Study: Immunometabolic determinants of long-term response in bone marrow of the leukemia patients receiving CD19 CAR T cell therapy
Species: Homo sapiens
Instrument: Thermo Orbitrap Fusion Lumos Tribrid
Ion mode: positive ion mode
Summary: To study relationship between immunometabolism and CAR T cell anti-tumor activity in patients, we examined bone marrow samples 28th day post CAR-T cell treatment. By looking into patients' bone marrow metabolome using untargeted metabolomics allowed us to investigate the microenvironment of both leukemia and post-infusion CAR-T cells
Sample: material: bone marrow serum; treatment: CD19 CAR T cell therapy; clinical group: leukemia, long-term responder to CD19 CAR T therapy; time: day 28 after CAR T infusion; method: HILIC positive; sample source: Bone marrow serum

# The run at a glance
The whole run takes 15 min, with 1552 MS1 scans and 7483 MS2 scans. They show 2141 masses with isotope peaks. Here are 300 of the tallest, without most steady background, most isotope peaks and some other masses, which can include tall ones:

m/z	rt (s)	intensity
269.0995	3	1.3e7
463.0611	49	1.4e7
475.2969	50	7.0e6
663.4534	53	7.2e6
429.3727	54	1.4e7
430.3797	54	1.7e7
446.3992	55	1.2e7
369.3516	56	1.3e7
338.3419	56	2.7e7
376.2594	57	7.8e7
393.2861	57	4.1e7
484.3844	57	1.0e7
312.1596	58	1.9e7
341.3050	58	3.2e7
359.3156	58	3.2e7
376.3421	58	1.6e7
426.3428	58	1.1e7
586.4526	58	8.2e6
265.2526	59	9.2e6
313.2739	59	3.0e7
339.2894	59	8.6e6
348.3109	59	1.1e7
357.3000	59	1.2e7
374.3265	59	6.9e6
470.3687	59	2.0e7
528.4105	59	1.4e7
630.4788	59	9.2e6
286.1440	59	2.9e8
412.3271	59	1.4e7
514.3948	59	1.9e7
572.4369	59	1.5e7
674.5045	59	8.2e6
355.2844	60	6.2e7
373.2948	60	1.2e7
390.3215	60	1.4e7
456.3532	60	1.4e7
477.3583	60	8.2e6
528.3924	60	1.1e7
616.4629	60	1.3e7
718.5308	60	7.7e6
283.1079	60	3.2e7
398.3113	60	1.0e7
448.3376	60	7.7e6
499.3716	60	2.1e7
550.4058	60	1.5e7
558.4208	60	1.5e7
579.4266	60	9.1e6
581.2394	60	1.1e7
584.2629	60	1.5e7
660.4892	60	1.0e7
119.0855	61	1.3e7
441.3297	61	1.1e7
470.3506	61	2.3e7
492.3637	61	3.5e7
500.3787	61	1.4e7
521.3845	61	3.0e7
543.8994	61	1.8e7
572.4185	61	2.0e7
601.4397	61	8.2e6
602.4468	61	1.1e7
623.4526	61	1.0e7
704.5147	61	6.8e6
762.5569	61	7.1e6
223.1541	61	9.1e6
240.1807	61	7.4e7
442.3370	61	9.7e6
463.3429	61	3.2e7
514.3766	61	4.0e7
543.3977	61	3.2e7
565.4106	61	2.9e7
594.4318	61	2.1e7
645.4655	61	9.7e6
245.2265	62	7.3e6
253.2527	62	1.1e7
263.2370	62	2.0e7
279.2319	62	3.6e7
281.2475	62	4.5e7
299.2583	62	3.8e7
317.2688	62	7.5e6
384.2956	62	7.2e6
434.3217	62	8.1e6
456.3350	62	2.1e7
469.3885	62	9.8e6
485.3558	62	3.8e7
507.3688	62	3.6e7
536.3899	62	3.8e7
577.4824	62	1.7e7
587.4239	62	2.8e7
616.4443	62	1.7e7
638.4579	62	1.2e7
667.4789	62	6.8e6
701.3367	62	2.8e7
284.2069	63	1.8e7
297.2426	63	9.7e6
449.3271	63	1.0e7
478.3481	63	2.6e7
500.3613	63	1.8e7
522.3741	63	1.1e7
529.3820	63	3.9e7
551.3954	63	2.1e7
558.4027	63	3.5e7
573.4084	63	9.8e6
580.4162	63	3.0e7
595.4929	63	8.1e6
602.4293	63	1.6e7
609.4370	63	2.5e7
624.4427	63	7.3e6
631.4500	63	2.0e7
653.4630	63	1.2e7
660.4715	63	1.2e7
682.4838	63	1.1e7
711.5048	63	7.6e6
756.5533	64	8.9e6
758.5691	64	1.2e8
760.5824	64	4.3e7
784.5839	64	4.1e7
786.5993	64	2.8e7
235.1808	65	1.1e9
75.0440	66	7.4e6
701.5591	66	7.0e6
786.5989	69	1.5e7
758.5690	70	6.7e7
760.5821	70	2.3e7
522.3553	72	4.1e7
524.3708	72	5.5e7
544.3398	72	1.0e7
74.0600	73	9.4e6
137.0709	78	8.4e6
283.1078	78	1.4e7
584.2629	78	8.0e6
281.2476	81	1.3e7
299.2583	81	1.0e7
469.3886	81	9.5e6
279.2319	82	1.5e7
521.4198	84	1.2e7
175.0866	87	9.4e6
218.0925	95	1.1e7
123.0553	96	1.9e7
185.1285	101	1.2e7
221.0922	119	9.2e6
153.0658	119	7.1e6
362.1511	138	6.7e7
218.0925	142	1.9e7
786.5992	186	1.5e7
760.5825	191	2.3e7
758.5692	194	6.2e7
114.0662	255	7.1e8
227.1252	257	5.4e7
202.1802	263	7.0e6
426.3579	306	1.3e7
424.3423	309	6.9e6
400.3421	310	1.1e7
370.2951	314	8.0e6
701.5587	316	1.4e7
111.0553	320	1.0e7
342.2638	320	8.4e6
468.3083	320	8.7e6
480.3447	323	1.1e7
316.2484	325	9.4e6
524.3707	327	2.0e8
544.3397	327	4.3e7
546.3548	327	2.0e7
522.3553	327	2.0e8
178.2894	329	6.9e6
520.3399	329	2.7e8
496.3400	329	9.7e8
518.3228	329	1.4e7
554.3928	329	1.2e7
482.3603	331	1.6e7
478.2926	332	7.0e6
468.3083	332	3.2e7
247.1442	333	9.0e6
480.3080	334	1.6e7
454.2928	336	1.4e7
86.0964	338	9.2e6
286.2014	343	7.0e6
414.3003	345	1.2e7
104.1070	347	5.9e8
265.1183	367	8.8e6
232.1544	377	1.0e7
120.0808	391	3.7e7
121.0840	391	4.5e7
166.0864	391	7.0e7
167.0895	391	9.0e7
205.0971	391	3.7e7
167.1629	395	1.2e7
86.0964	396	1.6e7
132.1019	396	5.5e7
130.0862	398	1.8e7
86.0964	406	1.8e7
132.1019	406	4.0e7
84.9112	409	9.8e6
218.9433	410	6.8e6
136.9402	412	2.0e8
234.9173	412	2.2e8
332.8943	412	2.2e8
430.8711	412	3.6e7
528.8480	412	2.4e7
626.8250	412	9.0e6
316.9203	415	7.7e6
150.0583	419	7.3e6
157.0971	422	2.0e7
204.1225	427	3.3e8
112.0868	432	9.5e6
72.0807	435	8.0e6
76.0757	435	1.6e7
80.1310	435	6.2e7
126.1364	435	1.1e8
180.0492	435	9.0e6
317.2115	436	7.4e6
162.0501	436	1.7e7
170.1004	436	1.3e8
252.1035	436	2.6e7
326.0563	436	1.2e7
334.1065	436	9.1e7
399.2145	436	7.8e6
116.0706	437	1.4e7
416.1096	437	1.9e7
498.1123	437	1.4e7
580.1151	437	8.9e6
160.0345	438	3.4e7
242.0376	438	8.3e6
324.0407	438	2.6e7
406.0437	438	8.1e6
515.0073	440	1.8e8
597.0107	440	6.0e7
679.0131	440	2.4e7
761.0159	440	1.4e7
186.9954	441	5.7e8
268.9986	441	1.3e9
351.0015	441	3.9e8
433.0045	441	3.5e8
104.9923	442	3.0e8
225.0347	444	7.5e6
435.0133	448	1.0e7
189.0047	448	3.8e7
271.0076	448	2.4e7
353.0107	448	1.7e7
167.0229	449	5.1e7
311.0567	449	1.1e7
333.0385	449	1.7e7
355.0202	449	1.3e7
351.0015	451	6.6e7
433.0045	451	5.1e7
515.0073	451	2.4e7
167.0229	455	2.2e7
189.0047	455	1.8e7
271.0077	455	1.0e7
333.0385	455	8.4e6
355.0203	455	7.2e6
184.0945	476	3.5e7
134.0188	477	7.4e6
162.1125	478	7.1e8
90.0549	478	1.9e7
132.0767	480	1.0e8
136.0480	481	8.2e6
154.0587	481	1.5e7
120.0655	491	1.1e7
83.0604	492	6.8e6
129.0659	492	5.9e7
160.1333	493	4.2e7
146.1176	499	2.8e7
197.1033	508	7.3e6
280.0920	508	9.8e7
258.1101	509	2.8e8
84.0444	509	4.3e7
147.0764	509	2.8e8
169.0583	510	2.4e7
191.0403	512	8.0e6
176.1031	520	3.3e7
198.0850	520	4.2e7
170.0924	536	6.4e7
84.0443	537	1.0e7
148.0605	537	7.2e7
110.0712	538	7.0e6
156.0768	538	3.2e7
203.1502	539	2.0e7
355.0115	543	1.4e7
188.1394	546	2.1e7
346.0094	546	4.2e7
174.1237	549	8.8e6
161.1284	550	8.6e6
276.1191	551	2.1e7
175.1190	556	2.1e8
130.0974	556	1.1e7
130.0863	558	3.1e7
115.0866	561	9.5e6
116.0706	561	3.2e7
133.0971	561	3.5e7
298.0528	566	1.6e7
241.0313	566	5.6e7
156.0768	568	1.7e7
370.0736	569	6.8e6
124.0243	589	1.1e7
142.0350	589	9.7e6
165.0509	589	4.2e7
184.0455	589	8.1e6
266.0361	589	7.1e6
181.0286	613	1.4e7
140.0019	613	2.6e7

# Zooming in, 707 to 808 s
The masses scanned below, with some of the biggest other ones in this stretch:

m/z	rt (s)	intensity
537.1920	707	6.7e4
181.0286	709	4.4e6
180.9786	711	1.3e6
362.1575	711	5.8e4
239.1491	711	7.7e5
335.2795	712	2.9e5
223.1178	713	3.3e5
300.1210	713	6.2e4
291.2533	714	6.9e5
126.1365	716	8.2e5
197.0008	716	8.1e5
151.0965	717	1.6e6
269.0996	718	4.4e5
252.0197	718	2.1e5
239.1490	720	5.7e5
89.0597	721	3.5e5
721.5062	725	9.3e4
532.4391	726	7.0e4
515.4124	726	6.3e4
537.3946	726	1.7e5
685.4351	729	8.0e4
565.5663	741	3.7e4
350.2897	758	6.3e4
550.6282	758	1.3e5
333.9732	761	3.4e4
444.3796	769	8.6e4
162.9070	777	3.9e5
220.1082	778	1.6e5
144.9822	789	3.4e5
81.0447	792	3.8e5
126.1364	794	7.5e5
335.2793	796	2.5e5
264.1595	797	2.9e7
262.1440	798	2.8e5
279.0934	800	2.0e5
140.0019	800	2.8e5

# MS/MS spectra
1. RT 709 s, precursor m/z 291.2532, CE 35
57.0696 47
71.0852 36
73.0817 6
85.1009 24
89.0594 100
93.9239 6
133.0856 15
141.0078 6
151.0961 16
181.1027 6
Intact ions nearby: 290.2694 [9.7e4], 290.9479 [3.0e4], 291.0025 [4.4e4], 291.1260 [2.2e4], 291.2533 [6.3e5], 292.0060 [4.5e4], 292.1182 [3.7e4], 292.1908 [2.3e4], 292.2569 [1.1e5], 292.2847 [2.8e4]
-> Likely 2-[2-(2-decoxyethoxy)ethoxy]ethanol, CCCCCCCCCCOCCOCCOCCO or a close isomer (C16H34O4, [M+H]+). Estimated probability 0.72.
Peaks:
57.0696: C4H9+
71.0852: C5H11+
85.1009: C6H13+
151.0961: C6H15O4+

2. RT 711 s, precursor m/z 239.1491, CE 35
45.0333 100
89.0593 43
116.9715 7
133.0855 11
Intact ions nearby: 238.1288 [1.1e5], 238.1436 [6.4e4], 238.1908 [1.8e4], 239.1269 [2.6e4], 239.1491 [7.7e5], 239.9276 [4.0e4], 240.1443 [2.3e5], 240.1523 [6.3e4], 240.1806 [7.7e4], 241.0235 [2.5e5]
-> Likely pentaethylene glycol, OCCOCCOCCOCCOCCO or a close isomer (C10H22O6, [M+H]+). Estimated probability 0.80.
Candidates for C10H22O6 [M+H]+, with the chance of each:
pentaethylene glycol, OCCOCCOCCOCCOCCO, p=49%
not listed, p=51%
Peaks:
45.0333: C2H5O+
89.0593: C4H9O2+
133.0855: C6H13O3+

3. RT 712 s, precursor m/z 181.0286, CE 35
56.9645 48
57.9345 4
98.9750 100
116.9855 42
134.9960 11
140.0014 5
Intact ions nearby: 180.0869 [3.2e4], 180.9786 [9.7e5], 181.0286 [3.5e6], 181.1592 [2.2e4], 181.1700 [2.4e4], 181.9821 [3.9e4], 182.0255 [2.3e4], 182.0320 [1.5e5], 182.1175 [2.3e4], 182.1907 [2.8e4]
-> Reads as inorganic or metal-containing ion. Estimated probability 0.80.

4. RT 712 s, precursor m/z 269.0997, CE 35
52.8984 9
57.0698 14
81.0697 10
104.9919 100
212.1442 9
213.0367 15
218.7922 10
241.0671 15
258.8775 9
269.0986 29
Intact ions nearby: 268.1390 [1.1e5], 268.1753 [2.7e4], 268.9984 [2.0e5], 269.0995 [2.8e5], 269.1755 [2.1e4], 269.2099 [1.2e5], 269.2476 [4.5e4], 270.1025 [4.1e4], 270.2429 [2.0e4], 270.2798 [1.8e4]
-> The ion is C17H17OS+. A better scan would help confirm this. Some main peaks are unassigned, so the spectrum may be mixed. The spectrum may be mixed.

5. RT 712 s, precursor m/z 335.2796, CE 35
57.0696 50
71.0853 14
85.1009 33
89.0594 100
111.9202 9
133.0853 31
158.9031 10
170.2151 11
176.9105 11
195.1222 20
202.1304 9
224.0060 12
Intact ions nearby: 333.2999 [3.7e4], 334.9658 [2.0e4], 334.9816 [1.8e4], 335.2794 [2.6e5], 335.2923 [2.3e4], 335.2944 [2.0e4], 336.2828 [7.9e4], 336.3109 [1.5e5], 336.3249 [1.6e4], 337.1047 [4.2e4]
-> [M+H]+ of C18H38O5; a weak lead is 2-[2-[2-(2-decoxyethoxy)ethoxy]ethoxy]ethanol, CCCCCCCCCCOCCOCCOCCOCCO or something close to it. Estimated probability 0.53. Class: Organooxygen compounds.
Peaks:
57.0696: C4H9+
71.0853: C5H11+
85.1009: C6H13+
195.1222: C8H19O5+

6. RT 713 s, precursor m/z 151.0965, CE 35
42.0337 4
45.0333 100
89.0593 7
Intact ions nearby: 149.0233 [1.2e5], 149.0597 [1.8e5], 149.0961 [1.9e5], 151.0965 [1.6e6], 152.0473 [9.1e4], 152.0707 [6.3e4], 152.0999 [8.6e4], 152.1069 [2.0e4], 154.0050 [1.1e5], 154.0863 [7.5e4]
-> [M+H]+ of C6H14O4, probably Triethylene glycol, OCCOCCOCCO. Estimated probability 0.77. Class: Organooxygen compounds.
Candidates for C6H14O4 [M+H]+, with the chance of each:
Triethylene glycol, OCCOCCOCCO, p=77%
not listed, p=23%
Peaks:
45.0333: C2H5O+
89.0593: C4H9O2+ (C2H6O2 lost)

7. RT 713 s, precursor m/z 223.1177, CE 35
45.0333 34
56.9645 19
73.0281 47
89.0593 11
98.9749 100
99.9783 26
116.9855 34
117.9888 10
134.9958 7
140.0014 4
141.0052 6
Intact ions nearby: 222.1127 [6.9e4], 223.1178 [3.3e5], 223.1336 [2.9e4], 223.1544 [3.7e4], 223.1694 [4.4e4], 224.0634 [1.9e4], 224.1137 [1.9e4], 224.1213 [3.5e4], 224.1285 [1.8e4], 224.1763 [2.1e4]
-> Best ion formula, uncertain: C9H19O6+. Some main peaks are unassigned, so the spectrum may be mixed.

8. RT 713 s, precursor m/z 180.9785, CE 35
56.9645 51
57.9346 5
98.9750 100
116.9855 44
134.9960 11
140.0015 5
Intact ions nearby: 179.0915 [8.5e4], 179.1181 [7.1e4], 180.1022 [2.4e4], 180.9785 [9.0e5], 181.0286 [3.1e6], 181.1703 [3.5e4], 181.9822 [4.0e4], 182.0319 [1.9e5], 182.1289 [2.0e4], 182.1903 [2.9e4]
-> Reads as inorganic or metal-containing ion. Estimated probability 0.80. The spectrum may be mixed.

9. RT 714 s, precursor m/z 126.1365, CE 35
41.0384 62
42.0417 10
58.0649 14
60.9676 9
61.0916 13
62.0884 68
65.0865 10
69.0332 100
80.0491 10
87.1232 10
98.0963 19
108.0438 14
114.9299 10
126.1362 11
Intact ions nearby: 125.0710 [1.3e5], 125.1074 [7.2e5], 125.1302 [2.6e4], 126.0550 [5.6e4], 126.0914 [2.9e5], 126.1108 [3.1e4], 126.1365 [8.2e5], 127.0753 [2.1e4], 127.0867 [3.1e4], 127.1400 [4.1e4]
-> No confident match or formula.

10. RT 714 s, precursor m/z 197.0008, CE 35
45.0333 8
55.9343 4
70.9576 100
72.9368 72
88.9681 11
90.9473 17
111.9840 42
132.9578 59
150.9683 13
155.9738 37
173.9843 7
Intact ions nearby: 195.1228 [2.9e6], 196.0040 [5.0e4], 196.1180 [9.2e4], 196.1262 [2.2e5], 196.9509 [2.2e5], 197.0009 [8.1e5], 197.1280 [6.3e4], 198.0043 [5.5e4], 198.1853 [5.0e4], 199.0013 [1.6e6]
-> Reads as inorganic or metal-containing ion. Estimated probability 0.80.

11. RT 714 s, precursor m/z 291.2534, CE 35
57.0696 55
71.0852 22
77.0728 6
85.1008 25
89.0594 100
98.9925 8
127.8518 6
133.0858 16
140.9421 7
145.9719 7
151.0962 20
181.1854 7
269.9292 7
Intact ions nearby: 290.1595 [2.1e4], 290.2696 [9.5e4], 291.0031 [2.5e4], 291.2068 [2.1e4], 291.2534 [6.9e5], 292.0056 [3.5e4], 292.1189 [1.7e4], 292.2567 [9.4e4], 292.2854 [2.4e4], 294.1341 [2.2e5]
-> Likely 2-[2-(2-decoxyethoxy)ethoxy]ethanol, CCCCCCCCCCOCCOCCOCCO or a close isomer (C16H34O4, [M+H]+). Estimated probability 0.72. Class: Organooxygen compounds.
Peaks:
57.0696: C4H9+
71.0852: C5H11+
85.1008: C6H13+
151.0962: C6H15O4+

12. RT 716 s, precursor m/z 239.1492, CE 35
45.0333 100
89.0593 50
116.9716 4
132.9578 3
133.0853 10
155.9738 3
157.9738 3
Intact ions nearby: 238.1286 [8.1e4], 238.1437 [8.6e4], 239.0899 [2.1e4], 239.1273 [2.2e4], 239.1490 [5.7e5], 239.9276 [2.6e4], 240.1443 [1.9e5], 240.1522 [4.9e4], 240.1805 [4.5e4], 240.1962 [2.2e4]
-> Likely pentaethylene glycol, OCCOCCOCCOCCOCCO or a close isomer (C10H22O6, [M+H]+). Estimated probability 0.79. Class: Organooxygen compounds.
Candidates for C10H22O6 [M+H]+, with the chance of each:
pentaethylene glycol, OCCOCCOCCOCCOCCO, p=49%
not listed, p=51%
Peaks:
45.0333: C2H5O+
89.0593: C4H9O2+
133.0853: C6H13O3+

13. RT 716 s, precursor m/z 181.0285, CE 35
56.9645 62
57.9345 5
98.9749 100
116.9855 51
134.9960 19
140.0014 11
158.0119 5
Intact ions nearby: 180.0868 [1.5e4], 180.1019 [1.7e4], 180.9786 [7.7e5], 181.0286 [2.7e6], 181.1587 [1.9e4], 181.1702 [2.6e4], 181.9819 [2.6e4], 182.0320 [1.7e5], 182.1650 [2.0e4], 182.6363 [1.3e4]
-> Reads as inorganic or metal-containing ion. Estimated probability 0.80.

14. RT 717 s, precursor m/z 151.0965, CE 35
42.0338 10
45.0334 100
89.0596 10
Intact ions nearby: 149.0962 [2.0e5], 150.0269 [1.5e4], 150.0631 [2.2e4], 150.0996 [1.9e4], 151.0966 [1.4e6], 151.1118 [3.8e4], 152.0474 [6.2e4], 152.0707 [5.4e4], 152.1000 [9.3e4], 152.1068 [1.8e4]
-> [M+H]+ of C6H14O4, probably Triethylene glycol, OCCOCCOCCO. Estimated probability 0.77. Class: Organooxygen compounds.
Candidates for C6H14O4 [M+H]+, with the chance of each:
Triethylene glycol, OCCOCCOCCO, p=77%
not listed, p=23%
Peaks:
45.0334: C2H5O+
89.0596: C4H9O2+ (C2H6O2 lost)

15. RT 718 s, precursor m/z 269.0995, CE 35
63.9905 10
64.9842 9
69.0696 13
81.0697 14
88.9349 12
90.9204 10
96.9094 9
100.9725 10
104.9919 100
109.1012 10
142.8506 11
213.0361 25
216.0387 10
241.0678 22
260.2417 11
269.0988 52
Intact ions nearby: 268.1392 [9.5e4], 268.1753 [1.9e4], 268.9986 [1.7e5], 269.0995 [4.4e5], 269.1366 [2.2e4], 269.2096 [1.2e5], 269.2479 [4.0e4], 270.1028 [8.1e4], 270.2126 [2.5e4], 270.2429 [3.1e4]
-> The ion is C17H17OS+. A better scan would help confirm this. Some main peaks are unassigned, so the spectrum may be mixed.

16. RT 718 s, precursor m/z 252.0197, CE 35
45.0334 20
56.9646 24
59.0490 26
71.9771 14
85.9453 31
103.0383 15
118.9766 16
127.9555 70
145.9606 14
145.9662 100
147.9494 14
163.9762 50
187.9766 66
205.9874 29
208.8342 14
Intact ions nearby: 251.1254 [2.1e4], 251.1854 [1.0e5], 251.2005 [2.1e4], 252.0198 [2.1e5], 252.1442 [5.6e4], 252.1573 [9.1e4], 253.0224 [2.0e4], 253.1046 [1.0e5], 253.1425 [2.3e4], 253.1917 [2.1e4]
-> Reads as inorganic or metal-containing ion. Estimated probability 0.80.

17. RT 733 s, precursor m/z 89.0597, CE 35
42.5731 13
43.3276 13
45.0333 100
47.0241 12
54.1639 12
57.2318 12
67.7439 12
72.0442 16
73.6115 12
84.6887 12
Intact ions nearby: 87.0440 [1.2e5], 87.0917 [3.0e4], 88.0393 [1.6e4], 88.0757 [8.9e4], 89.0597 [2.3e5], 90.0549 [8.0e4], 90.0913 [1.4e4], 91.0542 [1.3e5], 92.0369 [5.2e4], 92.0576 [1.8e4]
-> The ion is C4H9O2+. Possibly formed in the source. Some main peaks are unassigned, so the spectrum may be mixed.

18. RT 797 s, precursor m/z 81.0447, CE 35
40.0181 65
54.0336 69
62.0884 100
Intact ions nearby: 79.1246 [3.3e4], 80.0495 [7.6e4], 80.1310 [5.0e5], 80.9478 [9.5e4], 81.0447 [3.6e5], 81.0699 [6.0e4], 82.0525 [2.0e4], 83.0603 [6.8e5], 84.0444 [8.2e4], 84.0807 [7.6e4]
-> The ion is C4H5N2+. Estimated probability 0.99.
Peaks:
40.0181: C2H2N+ (C2H3N lost)
54.0336: C3H4N+ (HCN lost)

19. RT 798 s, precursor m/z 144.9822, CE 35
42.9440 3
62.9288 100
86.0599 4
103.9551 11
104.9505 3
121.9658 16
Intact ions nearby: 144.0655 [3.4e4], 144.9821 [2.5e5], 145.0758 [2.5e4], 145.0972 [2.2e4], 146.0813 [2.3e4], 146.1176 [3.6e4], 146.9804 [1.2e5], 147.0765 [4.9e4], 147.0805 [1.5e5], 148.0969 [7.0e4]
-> Reads as inorganic or metal-containing ion. Estimated probability 0.80.

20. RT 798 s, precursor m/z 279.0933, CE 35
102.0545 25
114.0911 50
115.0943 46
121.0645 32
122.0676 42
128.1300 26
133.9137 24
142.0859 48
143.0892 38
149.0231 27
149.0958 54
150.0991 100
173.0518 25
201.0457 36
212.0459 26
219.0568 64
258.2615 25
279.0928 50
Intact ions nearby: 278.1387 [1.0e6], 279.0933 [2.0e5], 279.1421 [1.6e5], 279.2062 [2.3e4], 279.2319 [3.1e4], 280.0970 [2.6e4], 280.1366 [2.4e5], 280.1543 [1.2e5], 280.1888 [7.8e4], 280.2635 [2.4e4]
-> The ion is C18H16OP+. Some main peaks are unassigned, so the spectrum may be mixed. The spectrum may be mixed.

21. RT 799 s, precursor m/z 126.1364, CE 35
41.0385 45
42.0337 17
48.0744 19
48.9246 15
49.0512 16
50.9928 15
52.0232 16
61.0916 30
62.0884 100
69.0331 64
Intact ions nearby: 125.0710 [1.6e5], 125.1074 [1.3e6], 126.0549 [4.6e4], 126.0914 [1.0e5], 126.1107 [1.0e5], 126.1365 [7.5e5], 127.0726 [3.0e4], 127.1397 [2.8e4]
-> No annotation.

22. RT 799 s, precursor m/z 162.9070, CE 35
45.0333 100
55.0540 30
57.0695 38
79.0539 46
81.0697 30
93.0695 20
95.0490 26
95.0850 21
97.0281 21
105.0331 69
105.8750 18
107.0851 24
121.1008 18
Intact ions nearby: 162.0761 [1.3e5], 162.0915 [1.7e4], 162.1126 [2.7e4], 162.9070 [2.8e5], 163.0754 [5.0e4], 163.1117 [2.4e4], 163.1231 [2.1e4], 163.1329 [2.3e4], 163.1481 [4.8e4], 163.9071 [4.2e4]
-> No annotation.

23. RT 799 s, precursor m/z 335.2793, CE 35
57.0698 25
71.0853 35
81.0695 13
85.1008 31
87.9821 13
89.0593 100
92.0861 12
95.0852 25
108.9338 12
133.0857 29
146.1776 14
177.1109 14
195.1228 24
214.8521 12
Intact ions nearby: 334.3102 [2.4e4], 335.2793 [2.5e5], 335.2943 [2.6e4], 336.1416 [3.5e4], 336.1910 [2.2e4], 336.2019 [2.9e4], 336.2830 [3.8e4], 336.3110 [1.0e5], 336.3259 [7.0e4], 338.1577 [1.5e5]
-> [M+H]+ of C18H38O5; a weak lead is 2-[2-[2-(2-decoxyethoxy)ethoxy]ethoxy]ethanol, CCCCCCCCCCOCCOCCOCCOCCO or something close to it. Estimated probability 0.52. Class: Organooxygen compounds.
Peaks:
57.0698: C4H9+
71.0853: C5H11+
81.0695: C6H9+
85.1008: C6H13+
95.0852: C7H11+
195.1228: C8H19O5+

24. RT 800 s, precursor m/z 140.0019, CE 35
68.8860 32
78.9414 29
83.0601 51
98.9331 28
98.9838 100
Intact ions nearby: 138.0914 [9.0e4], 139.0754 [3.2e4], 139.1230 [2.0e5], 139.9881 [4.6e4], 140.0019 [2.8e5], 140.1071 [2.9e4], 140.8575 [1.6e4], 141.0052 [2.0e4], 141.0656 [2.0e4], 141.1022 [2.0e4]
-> Reads as inorganic or metal-containing ion. Estimated probability 0.65.

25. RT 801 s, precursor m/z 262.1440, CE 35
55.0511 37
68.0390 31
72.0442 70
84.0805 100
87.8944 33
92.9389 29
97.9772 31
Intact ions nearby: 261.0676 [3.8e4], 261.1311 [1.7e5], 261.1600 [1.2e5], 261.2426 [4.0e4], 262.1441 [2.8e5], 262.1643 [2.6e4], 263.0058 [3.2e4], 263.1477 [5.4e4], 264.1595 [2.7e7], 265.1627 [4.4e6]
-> Best ion formula, uncertain: C15H20NO3+. Estimated probability 0.50.
Candidates for C15H19NO3 [M+H]+, with the chance of each:
O=C(CCN1CCCC1)c1ccc2c(c1)OCCO2, p=15%
not listed, p=85%
Peaks:
72.0442: C3H6NO+
84.0805: C5H10N+

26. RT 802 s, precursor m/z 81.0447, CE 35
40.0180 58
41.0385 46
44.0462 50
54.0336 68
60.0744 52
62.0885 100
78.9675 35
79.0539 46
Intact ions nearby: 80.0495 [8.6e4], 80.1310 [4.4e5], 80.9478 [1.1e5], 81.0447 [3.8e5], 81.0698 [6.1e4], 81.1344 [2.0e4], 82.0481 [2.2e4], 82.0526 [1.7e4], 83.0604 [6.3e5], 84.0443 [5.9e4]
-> The ion is C4H5N2+. Some main peaks are unassigned, so the spectrum may be mixed.

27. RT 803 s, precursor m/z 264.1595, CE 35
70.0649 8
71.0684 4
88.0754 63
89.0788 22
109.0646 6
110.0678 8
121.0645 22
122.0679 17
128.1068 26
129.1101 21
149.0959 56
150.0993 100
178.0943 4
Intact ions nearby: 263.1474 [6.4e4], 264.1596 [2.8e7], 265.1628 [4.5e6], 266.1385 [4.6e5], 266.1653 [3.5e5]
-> Ion C15H22NO3+, likely [M+H]+ of C15H21NO3; structure open. Estimated probability 0.96.
Candidates for C15H21NO3 [M+H]+, with the chance of each:
1-(4-methoxyphenyl)-2-methyl-2-morpholin-4-ylpropan-1-one, COc1ccc(C(=O)C(C)(C)N2CCOCC2)cc1, p=27%
1-(3-methoxyphenyl)-2-methyl-2-morpholin-4-ylpropan-1-one, COc1cccc(C(=O)C(C)(C)N2CCOCC2)c1, p=5%
2-(4-methoxyphenyl)-2-methyl-1-morpholin-4-ylpropan-1-one, COc1ccc(C(C)(C)C(=O)N2CCOCC2)cc1, p=4%
not listed, p=64%
Peaks:
70.0649: C4H8N+
88.0754: C4H10NO+
109.0646: C7H9O+
121.0645: C8H9O+
128.1068: C7H14NO+
149.0959: C10H13O+

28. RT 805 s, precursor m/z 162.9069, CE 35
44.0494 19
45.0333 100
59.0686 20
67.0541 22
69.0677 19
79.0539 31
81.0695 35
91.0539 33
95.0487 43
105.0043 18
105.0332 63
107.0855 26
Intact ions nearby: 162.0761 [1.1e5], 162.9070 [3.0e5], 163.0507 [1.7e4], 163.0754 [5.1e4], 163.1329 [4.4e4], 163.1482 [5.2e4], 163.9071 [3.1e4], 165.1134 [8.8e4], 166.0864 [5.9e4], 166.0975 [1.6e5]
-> No confident match or formula.

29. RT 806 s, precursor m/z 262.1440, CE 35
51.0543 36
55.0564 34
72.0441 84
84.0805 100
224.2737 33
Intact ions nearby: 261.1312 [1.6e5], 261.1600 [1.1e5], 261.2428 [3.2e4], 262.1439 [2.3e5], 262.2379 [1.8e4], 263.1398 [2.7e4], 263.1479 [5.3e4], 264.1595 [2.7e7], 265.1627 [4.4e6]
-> Best ion formula, uncertain: C15H20NO3+. Estimated probability 0.74.
Candidates for C15H19NO3 [M+H]+, with the chance of each:
O=C(CCN1CCCC1)c1ccc2c(c1)OCCO2, p=23%
2-(4-acetylphenoxy)-1-piperidin-1-ylethanone, CC(=O)c1ccc(OCC(=O)N2CCCCC2)cc1, p=3%
not listed, p=74%
Peaks:
72.0441: C3H6NO+
84.0805: C5H10N+

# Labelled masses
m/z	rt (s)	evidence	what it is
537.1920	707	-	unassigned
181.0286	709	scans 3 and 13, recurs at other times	probably an inorganic or metal-containing ion (perhaps background, or a peak's tail)
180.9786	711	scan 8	probably an inorganic or metal-containing ion
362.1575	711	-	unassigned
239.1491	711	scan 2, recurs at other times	likely pentaethylene glycol or an isomer, C10H22O6 [M+H]+, usually a lab contaminant (perhaps background, or a peak's tail)
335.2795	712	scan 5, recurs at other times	tentatively 2-[2-[2-(2-decoxyethoxy)ethoxy]ethoxy]ethanol or an isomer, C18H38O5 [M+H]+, usually a lab contaminant (perhaps background, or a peak's tail)
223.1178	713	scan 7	tentatively C9H19O6+ (the spectrum may be mixed)
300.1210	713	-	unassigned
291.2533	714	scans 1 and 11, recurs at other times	likely 2-[2-(2-decoxyethoxy)ethoxy]ethanol or an isomer, C16H34O4 [M+H]+, usually a lab contaminant (perhaps background, or a peak's tail)
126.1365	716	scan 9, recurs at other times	unassigned (perhaps background, or a peak's tail)
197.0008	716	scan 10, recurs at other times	probably an inorganic or metal-containing ion (perhaps background, or a peak's tail)
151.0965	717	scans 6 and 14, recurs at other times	likely Triethylene glycol, C6H14O4 [M+H]+, usually a lab contaminant (perhaps background, or a peak's tail)
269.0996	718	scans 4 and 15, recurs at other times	probably C17H17OS+ (the spectrum may be mixed) (perhaps background, or a peak's tail)
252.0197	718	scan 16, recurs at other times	probably an inorganic or metal-containing ion (perhaps background, or a peak's tail)
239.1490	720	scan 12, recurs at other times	likely pentaethylene glycol or an isomer, C10H22O6 [M+H]+, usually a lab contaminant (perhaps background, or a peak's tail)
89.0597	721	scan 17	probably C4H9O2+ (the spectrum may be mixed)
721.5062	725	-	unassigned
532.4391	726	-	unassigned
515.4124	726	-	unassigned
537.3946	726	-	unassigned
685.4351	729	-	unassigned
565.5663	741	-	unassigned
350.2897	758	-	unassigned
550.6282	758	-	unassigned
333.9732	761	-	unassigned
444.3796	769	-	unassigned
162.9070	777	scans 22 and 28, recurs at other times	unassigned (perhaps background, or a peak's tail)
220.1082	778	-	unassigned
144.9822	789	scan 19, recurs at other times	probably an inorganic or metal-containing ion (perhaps background, or a peak's tail)
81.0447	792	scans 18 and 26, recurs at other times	C4H5N2+ (perhaps background, or a peak's tail)
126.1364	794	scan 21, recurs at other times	unassigned (perhaps background, or a peak's tail)
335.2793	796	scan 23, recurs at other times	tentatively 2-[2-[2-(2-decoxyethoxy)ethoxy]ethoxy]ethanol or an isomer, C18H38O5 [M+H]+, usually a lab contaminant (perhaps background, or a peak's tail)
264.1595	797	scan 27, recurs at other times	probably C15H21NO3 [M+H]+ (perhaps background, or a peak's tail)
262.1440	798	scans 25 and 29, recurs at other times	tentatively C15H20NO3+ (perhaps background, or a peak's tail)
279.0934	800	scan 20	probably C18H16OP+ (the spectrum may be mixed)
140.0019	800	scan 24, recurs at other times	probably an inorganic or metal-containing ion (perhaps background, or a peak's tail)